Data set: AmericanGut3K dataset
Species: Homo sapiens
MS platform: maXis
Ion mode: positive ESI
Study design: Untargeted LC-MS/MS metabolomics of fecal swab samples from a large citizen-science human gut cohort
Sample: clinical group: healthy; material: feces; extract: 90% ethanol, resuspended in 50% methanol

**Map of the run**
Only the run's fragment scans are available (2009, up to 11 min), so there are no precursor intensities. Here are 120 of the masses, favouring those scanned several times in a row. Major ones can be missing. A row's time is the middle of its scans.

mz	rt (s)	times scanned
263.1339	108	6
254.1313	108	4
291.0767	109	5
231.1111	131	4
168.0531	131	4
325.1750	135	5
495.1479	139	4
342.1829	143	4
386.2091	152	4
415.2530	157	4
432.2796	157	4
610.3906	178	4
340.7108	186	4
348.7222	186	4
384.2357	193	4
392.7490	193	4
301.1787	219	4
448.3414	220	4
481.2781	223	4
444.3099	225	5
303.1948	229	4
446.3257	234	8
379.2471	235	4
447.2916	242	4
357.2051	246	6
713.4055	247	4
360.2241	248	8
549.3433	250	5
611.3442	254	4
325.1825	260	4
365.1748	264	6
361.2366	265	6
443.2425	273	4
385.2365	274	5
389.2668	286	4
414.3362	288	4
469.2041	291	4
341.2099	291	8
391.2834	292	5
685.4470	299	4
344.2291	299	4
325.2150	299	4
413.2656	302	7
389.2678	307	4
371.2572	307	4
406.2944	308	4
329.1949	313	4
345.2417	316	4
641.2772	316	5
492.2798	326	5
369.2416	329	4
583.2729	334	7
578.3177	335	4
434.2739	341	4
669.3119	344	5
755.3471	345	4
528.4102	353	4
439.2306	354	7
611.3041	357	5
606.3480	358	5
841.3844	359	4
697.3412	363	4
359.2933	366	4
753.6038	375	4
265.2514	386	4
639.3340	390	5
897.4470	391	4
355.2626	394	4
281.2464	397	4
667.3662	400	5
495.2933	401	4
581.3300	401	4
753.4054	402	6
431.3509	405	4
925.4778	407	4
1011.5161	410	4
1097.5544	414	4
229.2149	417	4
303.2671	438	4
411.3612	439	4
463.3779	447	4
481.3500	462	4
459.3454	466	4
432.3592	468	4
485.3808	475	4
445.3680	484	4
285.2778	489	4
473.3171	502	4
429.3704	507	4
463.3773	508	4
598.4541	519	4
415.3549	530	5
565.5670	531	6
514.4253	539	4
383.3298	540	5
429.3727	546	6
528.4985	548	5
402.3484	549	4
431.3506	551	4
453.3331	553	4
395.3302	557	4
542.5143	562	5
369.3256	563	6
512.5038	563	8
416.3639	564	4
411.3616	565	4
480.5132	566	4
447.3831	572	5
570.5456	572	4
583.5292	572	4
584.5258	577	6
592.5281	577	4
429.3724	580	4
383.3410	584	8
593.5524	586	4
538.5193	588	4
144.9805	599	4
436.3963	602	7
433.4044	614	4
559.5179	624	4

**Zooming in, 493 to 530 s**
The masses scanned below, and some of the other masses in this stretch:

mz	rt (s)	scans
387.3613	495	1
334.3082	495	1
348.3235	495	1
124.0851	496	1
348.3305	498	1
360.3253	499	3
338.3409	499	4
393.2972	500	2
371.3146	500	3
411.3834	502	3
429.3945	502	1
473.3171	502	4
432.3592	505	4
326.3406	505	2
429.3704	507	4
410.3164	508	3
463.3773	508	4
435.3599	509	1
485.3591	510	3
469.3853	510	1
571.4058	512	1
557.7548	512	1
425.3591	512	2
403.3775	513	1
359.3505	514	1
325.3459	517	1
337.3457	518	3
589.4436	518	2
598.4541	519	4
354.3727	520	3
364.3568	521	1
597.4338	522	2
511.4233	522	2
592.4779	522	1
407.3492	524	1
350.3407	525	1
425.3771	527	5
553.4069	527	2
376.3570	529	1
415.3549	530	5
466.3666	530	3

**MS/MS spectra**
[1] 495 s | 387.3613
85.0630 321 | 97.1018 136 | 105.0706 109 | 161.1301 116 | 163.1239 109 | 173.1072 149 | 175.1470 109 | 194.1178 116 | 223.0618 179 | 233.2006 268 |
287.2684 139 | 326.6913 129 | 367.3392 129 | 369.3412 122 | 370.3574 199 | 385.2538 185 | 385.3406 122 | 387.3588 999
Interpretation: Ion formula probably C27H47O+.

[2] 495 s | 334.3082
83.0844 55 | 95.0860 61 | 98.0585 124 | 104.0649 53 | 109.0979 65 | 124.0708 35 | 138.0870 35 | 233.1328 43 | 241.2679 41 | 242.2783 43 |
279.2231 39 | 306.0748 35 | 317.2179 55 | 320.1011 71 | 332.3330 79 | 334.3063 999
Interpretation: Ion formula probably C22H40NO+. This scan alone may not settle the call.

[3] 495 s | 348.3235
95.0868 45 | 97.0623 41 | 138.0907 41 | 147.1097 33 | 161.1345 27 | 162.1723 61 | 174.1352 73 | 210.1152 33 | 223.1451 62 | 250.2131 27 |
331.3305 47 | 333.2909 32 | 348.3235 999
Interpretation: Ion formula probably C23H42NO+. This scan alone may not settle the call.

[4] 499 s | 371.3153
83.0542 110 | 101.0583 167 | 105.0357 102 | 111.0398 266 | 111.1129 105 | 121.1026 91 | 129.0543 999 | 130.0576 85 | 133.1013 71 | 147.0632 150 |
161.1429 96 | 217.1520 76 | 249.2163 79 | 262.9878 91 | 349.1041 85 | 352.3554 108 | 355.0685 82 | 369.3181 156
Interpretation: The ion is C22H43O4+.
Assigned peaks: 101.0583 C5H9O2+; 129.0543 C6H9O3+; 147.0632 C6H11O4+

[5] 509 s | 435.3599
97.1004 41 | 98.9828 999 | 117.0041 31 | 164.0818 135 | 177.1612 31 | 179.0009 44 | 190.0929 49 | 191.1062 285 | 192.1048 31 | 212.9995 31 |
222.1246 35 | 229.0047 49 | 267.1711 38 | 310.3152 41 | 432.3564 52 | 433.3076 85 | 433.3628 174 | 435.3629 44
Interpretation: Ion formula probably C24H52O4P+.
Assigned peaks: 97.1004 C7H13+; 98.9828 H4O4P+
Ranked candidates for C24H51O4P [M+H]+: 0.35 Tris(2-ethylhexyl)phosphate, CCCCC(CC)COP(=O)(OCC(CC)CCCC)OCC(CC)CCCC; 0.05 didodecyl hydrogen phosphate, CCCCCCCCCCCCOP(=O)(O)OCCCCCCCCCCCC; 0.04 trioctyl phosphate, CCCCCCCCOP(=O)(OCCCCCCCC)OCCCCCCCC; 0.56 none of these

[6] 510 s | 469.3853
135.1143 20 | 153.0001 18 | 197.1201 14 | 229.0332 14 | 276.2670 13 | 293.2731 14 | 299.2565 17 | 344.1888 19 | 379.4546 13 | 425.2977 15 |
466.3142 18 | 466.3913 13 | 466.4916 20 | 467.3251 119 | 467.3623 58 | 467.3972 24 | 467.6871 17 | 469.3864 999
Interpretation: Unassigned.

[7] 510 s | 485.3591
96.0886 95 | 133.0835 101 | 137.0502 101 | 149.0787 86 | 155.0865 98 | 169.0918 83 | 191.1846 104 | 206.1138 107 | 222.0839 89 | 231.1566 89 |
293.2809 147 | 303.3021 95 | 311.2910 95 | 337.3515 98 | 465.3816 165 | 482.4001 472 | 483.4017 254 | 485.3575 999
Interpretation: Ion formula probably C29H50NaO4+. Another ion of the same compound would help confirm this.

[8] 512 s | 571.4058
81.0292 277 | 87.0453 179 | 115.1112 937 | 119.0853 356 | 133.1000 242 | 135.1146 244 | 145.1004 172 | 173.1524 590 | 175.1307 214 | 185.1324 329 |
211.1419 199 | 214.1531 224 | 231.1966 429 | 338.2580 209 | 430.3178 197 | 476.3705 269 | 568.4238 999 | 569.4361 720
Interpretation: By mass alone: 173.1524 C10H21O2+, 145.1004 C11H13+, 133.1000 C10H13+, 119.0853 C9H11+, 115.1112 C7H15O+.

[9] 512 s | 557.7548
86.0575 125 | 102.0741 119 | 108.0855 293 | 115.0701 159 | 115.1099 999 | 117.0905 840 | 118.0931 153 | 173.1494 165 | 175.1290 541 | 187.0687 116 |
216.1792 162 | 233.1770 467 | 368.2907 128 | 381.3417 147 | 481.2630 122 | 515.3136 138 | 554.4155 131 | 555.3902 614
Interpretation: By mass alone: 117.0905 C6H13O2+.

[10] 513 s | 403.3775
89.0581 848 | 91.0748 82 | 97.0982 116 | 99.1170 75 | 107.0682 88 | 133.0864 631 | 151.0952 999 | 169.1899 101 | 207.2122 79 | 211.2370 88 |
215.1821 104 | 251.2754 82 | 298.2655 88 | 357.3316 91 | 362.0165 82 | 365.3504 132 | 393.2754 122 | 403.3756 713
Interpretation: [M+H]+ of C24H50O4; a weak lead is 2-[2-(2-octadecoxyethoxy)ethoxy]ethanol, CCCCCCCCCCCCCCCCCCOCCOCCOCCO or something close to it. This scan alone may not settle the call.
Assigned peaks: 91.0748 C4H11O2+; 151.0952 C6H15O4+; 357.3316 C22H45O3+ (loss of C2H6O); 403.3756 C24H51O4+ precursor

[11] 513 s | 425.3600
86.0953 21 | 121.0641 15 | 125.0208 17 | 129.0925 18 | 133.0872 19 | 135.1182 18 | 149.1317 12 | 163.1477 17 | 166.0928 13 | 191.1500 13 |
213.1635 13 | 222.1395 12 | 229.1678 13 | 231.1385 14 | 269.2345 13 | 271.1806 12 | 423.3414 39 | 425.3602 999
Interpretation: Appears at about the same time as scan 10, and together they fit one molecule, C24H50O4, as [M+H]+ there and [M+Na]+ here. Without that clue: By mass alone: 149.1317 C11H17+, 121.0641 C8H9O+, 86.0953 C5H12N+.

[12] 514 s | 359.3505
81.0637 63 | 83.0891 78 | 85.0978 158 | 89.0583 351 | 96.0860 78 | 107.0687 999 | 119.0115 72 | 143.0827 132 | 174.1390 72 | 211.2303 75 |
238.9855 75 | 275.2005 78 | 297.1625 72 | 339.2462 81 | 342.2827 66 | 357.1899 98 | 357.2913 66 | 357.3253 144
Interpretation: C22H47O3+; most likely C22H46O3 as [M+H]+. No structure assigned. This scan alone may not settle the call.
Assigned peaks: 107.0687 C4H11O3+
Ranked candidates for C22H46O3 [M+H]+: 0.41 2-(2-octadecoxyethoxy)ethanol, CCCCCCCCCCCCCCCCCCOCCOCCO; 0.03 2-[2-(16-methylheptadecoxy)ethoxy]ethanol, CC(C)CCCCCCCCCCCCCCCOCCOCCO; 0.03 2-methoxy-3-octadecoxypropan-1-ol, CCCCCCCCCCCCCCCCCCOCC(CO)OC; 0.53 none of these

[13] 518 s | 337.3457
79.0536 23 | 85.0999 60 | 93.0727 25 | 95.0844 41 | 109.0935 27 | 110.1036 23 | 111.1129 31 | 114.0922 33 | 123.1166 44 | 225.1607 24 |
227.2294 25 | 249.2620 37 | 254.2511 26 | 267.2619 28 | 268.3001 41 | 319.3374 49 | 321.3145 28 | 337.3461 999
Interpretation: By mass alone: 123.1166 C9H15+, 95.0844 C7H11+, 85.0999 C6H13+, 79.0536 C6H7+.

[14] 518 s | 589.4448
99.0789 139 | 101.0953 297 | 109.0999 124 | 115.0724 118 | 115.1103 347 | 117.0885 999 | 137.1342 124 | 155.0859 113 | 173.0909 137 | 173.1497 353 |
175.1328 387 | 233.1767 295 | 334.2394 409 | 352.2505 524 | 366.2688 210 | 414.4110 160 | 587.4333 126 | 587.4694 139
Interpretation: Ion formula probably C36H61O6+. This scan alone may not settle the call. Much of the strong signal is not assigned to this ion.

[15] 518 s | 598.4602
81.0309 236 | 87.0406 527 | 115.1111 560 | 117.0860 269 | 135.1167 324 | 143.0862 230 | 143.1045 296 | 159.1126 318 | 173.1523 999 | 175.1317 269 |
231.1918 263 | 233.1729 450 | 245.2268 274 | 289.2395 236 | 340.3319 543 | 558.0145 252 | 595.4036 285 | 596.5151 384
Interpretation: By mass alone: 173.1523 C10H21O2+, 115.1111 C7H15O+.

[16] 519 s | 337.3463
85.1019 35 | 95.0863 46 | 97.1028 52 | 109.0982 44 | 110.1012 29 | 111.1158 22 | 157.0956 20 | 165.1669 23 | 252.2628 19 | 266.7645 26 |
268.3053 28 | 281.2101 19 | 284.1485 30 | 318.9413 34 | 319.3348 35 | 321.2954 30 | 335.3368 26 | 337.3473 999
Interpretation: By mass alone: 111.1158 C8H15+.

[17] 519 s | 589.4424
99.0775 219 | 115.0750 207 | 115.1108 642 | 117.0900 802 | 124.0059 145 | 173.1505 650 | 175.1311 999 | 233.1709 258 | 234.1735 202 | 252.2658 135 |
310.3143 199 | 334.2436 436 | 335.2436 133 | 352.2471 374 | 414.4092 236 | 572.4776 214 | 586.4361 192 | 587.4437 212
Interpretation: Ion formula probably C36H61O6+. This scan alone may not settle the call. Much of the strong signal is not assigned to this ion.

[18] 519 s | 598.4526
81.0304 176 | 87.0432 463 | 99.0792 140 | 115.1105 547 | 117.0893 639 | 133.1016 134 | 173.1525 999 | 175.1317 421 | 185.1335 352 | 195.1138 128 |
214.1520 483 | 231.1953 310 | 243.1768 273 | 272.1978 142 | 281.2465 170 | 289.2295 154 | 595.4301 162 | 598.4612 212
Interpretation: Ion formula probably C30H64NO10+. This scan alone may not settle the call.
Assigned peaks: 87.0432 C4H7O2+; 99.0792 C6H11O+; 115.1105 C7H15O+; 117.0893 C6H13O2+; 173.1525 C10H21O2+; 175.1317 C9H19O3+; 195.1138 C15H15+; 231.1953 C16H25N+•; 272.1978 C18H26NO+; 281.2465 C18H33O2+

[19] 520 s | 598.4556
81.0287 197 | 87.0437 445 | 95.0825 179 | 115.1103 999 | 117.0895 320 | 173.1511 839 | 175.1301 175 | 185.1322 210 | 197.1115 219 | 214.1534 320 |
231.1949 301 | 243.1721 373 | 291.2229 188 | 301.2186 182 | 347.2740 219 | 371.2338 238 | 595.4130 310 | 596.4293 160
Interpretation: Ion formula probably C30H64NO10+. This scan alone may not settle the call.
Assigned peaks: 87.0437 C4H7O2+; 115.1103 C7H15O+; 117.0895 C6H13O2+; 173.1511 C10H21O2+; 175.1301 C9H19O3+; 231.1949 C16H25N+•; 243.1721 C17H23O+; 347.2740 C19H39O5+

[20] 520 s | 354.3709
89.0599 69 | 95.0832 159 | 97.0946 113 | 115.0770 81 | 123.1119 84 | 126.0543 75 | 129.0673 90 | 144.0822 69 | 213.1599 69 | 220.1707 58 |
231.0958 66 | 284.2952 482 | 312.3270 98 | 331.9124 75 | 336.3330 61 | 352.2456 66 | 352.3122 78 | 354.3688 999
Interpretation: The ion is C23H48NO+. This scan alone may not settle the call.

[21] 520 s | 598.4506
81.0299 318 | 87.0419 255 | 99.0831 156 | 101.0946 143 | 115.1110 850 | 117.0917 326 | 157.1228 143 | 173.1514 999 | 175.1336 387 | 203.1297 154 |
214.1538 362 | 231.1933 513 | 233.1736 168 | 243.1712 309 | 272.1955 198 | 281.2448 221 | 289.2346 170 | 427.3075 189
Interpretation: Ion formula probably C30H64NO10+.
Assigned peaks: 101.0946 C6H13O+; 115.1110 C7H15O+; 173.1514 C10H21O2+; 175.1336 C12H17N+•; 203.1297 C13H17NO+•; 231.1933 C13H27O3+; 233.1736 C12H25O4+; 243.1712 C17H23O+; 281.2448 C18H33O2+; 289.2346 C16H33O4+

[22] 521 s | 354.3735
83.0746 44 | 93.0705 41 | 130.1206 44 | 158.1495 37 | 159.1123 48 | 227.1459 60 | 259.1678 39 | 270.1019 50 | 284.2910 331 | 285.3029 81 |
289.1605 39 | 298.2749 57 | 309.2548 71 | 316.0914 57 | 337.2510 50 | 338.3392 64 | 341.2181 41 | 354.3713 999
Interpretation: [M+H]+ of C23H47NO; a weak lead is N-undecyldodecanamide, CCCCCCCCCCCNC(=O)CCCCCCCCCCC or something close to it.

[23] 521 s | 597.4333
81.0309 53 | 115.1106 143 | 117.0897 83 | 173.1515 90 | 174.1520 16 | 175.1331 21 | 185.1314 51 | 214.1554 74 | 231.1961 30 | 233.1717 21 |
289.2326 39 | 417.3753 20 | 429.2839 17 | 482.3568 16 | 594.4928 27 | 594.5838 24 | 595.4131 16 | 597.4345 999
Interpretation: No confident match or formula.

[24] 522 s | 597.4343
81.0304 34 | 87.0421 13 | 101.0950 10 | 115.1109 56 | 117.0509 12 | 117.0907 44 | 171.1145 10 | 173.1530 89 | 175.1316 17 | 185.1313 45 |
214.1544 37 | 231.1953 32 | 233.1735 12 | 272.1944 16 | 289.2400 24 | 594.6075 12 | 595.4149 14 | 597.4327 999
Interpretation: By mass alone: 173.1530 C10H21O2+, 171.1145 C13H15+, 117.0907 C6H13O2+, 115.1109 C7H15O+.

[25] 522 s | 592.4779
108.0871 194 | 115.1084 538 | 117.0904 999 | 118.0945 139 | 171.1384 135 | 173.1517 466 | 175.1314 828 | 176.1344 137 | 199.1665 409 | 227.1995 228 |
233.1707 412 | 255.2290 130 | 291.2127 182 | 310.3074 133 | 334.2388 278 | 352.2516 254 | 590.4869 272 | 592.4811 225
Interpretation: Ion formula probably C32H66NO8+. This scan alone may not settle the call.
Assigned peaks: 117.0904 C6H13O2+; 173.1517 C10H21O2+; 175.1314 C9H19O3+; 199.1665 C12H23O2+; 227.1995 C14H27O2+; 255.2290 C16H31O2+; 291.2127 C15H31O5+; 310.3074 C20H40NO+

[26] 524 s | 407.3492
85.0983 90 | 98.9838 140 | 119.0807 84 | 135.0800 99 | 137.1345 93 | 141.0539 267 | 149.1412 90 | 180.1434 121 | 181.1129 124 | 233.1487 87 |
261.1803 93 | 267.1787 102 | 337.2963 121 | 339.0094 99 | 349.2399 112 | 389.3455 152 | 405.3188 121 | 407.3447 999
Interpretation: By mass alone: 141.0539 C7H9O3+, 135.0800 C9H11O+.

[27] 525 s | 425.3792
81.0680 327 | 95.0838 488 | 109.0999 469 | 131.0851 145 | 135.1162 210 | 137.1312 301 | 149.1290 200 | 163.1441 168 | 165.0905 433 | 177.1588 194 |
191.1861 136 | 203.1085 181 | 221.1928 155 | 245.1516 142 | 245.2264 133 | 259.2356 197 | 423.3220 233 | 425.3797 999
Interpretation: By mass alone: 137.1312 C10H17+, 135.1162 C10H15+, 131.0851 C10H11+, 109.0999 C8H13+.

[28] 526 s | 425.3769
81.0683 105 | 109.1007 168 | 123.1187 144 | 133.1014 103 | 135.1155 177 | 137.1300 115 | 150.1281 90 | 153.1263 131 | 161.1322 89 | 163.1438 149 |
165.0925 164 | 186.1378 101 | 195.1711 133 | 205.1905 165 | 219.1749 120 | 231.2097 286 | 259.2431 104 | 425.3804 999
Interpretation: Tentative formulas, best first: C30H49O+, score 0.34. By mass alone: 153.1263 C10H17O+, 135.1155 C10H15+, 109.1007 C8H13+.

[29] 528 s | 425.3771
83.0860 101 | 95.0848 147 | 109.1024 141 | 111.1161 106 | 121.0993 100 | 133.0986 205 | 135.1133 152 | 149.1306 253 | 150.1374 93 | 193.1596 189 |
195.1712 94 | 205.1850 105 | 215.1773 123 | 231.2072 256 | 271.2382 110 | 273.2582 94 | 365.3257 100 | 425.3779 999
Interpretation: By mass alone: 149.1306 C11H17+, 121.0993 C9H13+, 111.1161 C8H15+, 95.0848 C7H11+.

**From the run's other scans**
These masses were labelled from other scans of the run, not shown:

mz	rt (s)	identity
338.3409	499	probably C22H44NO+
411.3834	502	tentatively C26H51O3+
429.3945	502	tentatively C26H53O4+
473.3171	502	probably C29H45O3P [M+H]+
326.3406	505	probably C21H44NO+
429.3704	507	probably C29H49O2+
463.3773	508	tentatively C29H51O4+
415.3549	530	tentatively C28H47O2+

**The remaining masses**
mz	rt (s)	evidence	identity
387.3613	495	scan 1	tentatively C27H47O+
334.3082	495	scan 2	tentatively C22H40NO+
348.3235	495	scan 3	tentatively C23H42NO+
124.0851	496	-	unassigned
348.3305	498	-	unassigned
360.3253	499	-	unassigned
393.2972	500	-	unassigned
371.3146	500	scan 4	C22H43O4+
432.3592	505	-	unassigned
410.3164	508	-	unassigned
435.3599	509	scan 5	tentatively C24H52O4P+
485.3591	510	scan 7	tentatively C29H50NaO4+
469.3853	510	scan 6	unassigned
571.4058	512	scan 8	unassigned
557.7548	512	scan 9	unassigned
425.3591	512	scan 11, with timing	probably [M+Na]+ of the molecule that gives 403.3775 (tentatively 2-[2-(2-octadecoxyethoxy)ethoxy]ethanol or an isomer), usually a lab contaminant
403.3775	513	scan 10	tentatively 2-[2-(2-octadecoxyethoxy)ethoxy]ethanol or an isomer, C24H50O4 [M+H]+, usually a lab contaminant
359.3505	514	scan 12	probably C22H46O3 [M+H]+
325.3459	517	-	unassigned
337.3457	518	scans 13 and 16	unassigned
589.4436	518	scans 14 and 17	tentatively C36H61O6+ (the spectrum may be mixed)
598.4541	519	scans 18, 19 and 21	tentatively C30H64NO10+
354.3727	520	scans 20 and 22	tentatively N-undecyldodecanamide or an isomer, C23H47NO [M+H]+
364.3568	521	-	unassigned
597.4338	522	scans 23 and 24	unassigned
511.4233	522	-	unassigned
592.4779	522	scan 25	tentatively C32H66NO8+
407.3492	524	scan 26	unassigned
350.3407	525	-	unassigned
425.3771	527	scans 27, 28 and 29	unassigned
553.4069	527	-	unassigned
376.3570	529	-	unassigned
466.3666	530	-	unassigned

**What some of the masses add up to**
- At 513 s, 2 masses probably come from one molecule, tentatively 2-[2-(2-octadecoxyethoxy)ethoxy]ethanol or an isomer (C24H50O4), usually a lab contaminant: 403.3775 [M+H]+ and 425.3591 [M+Na]+.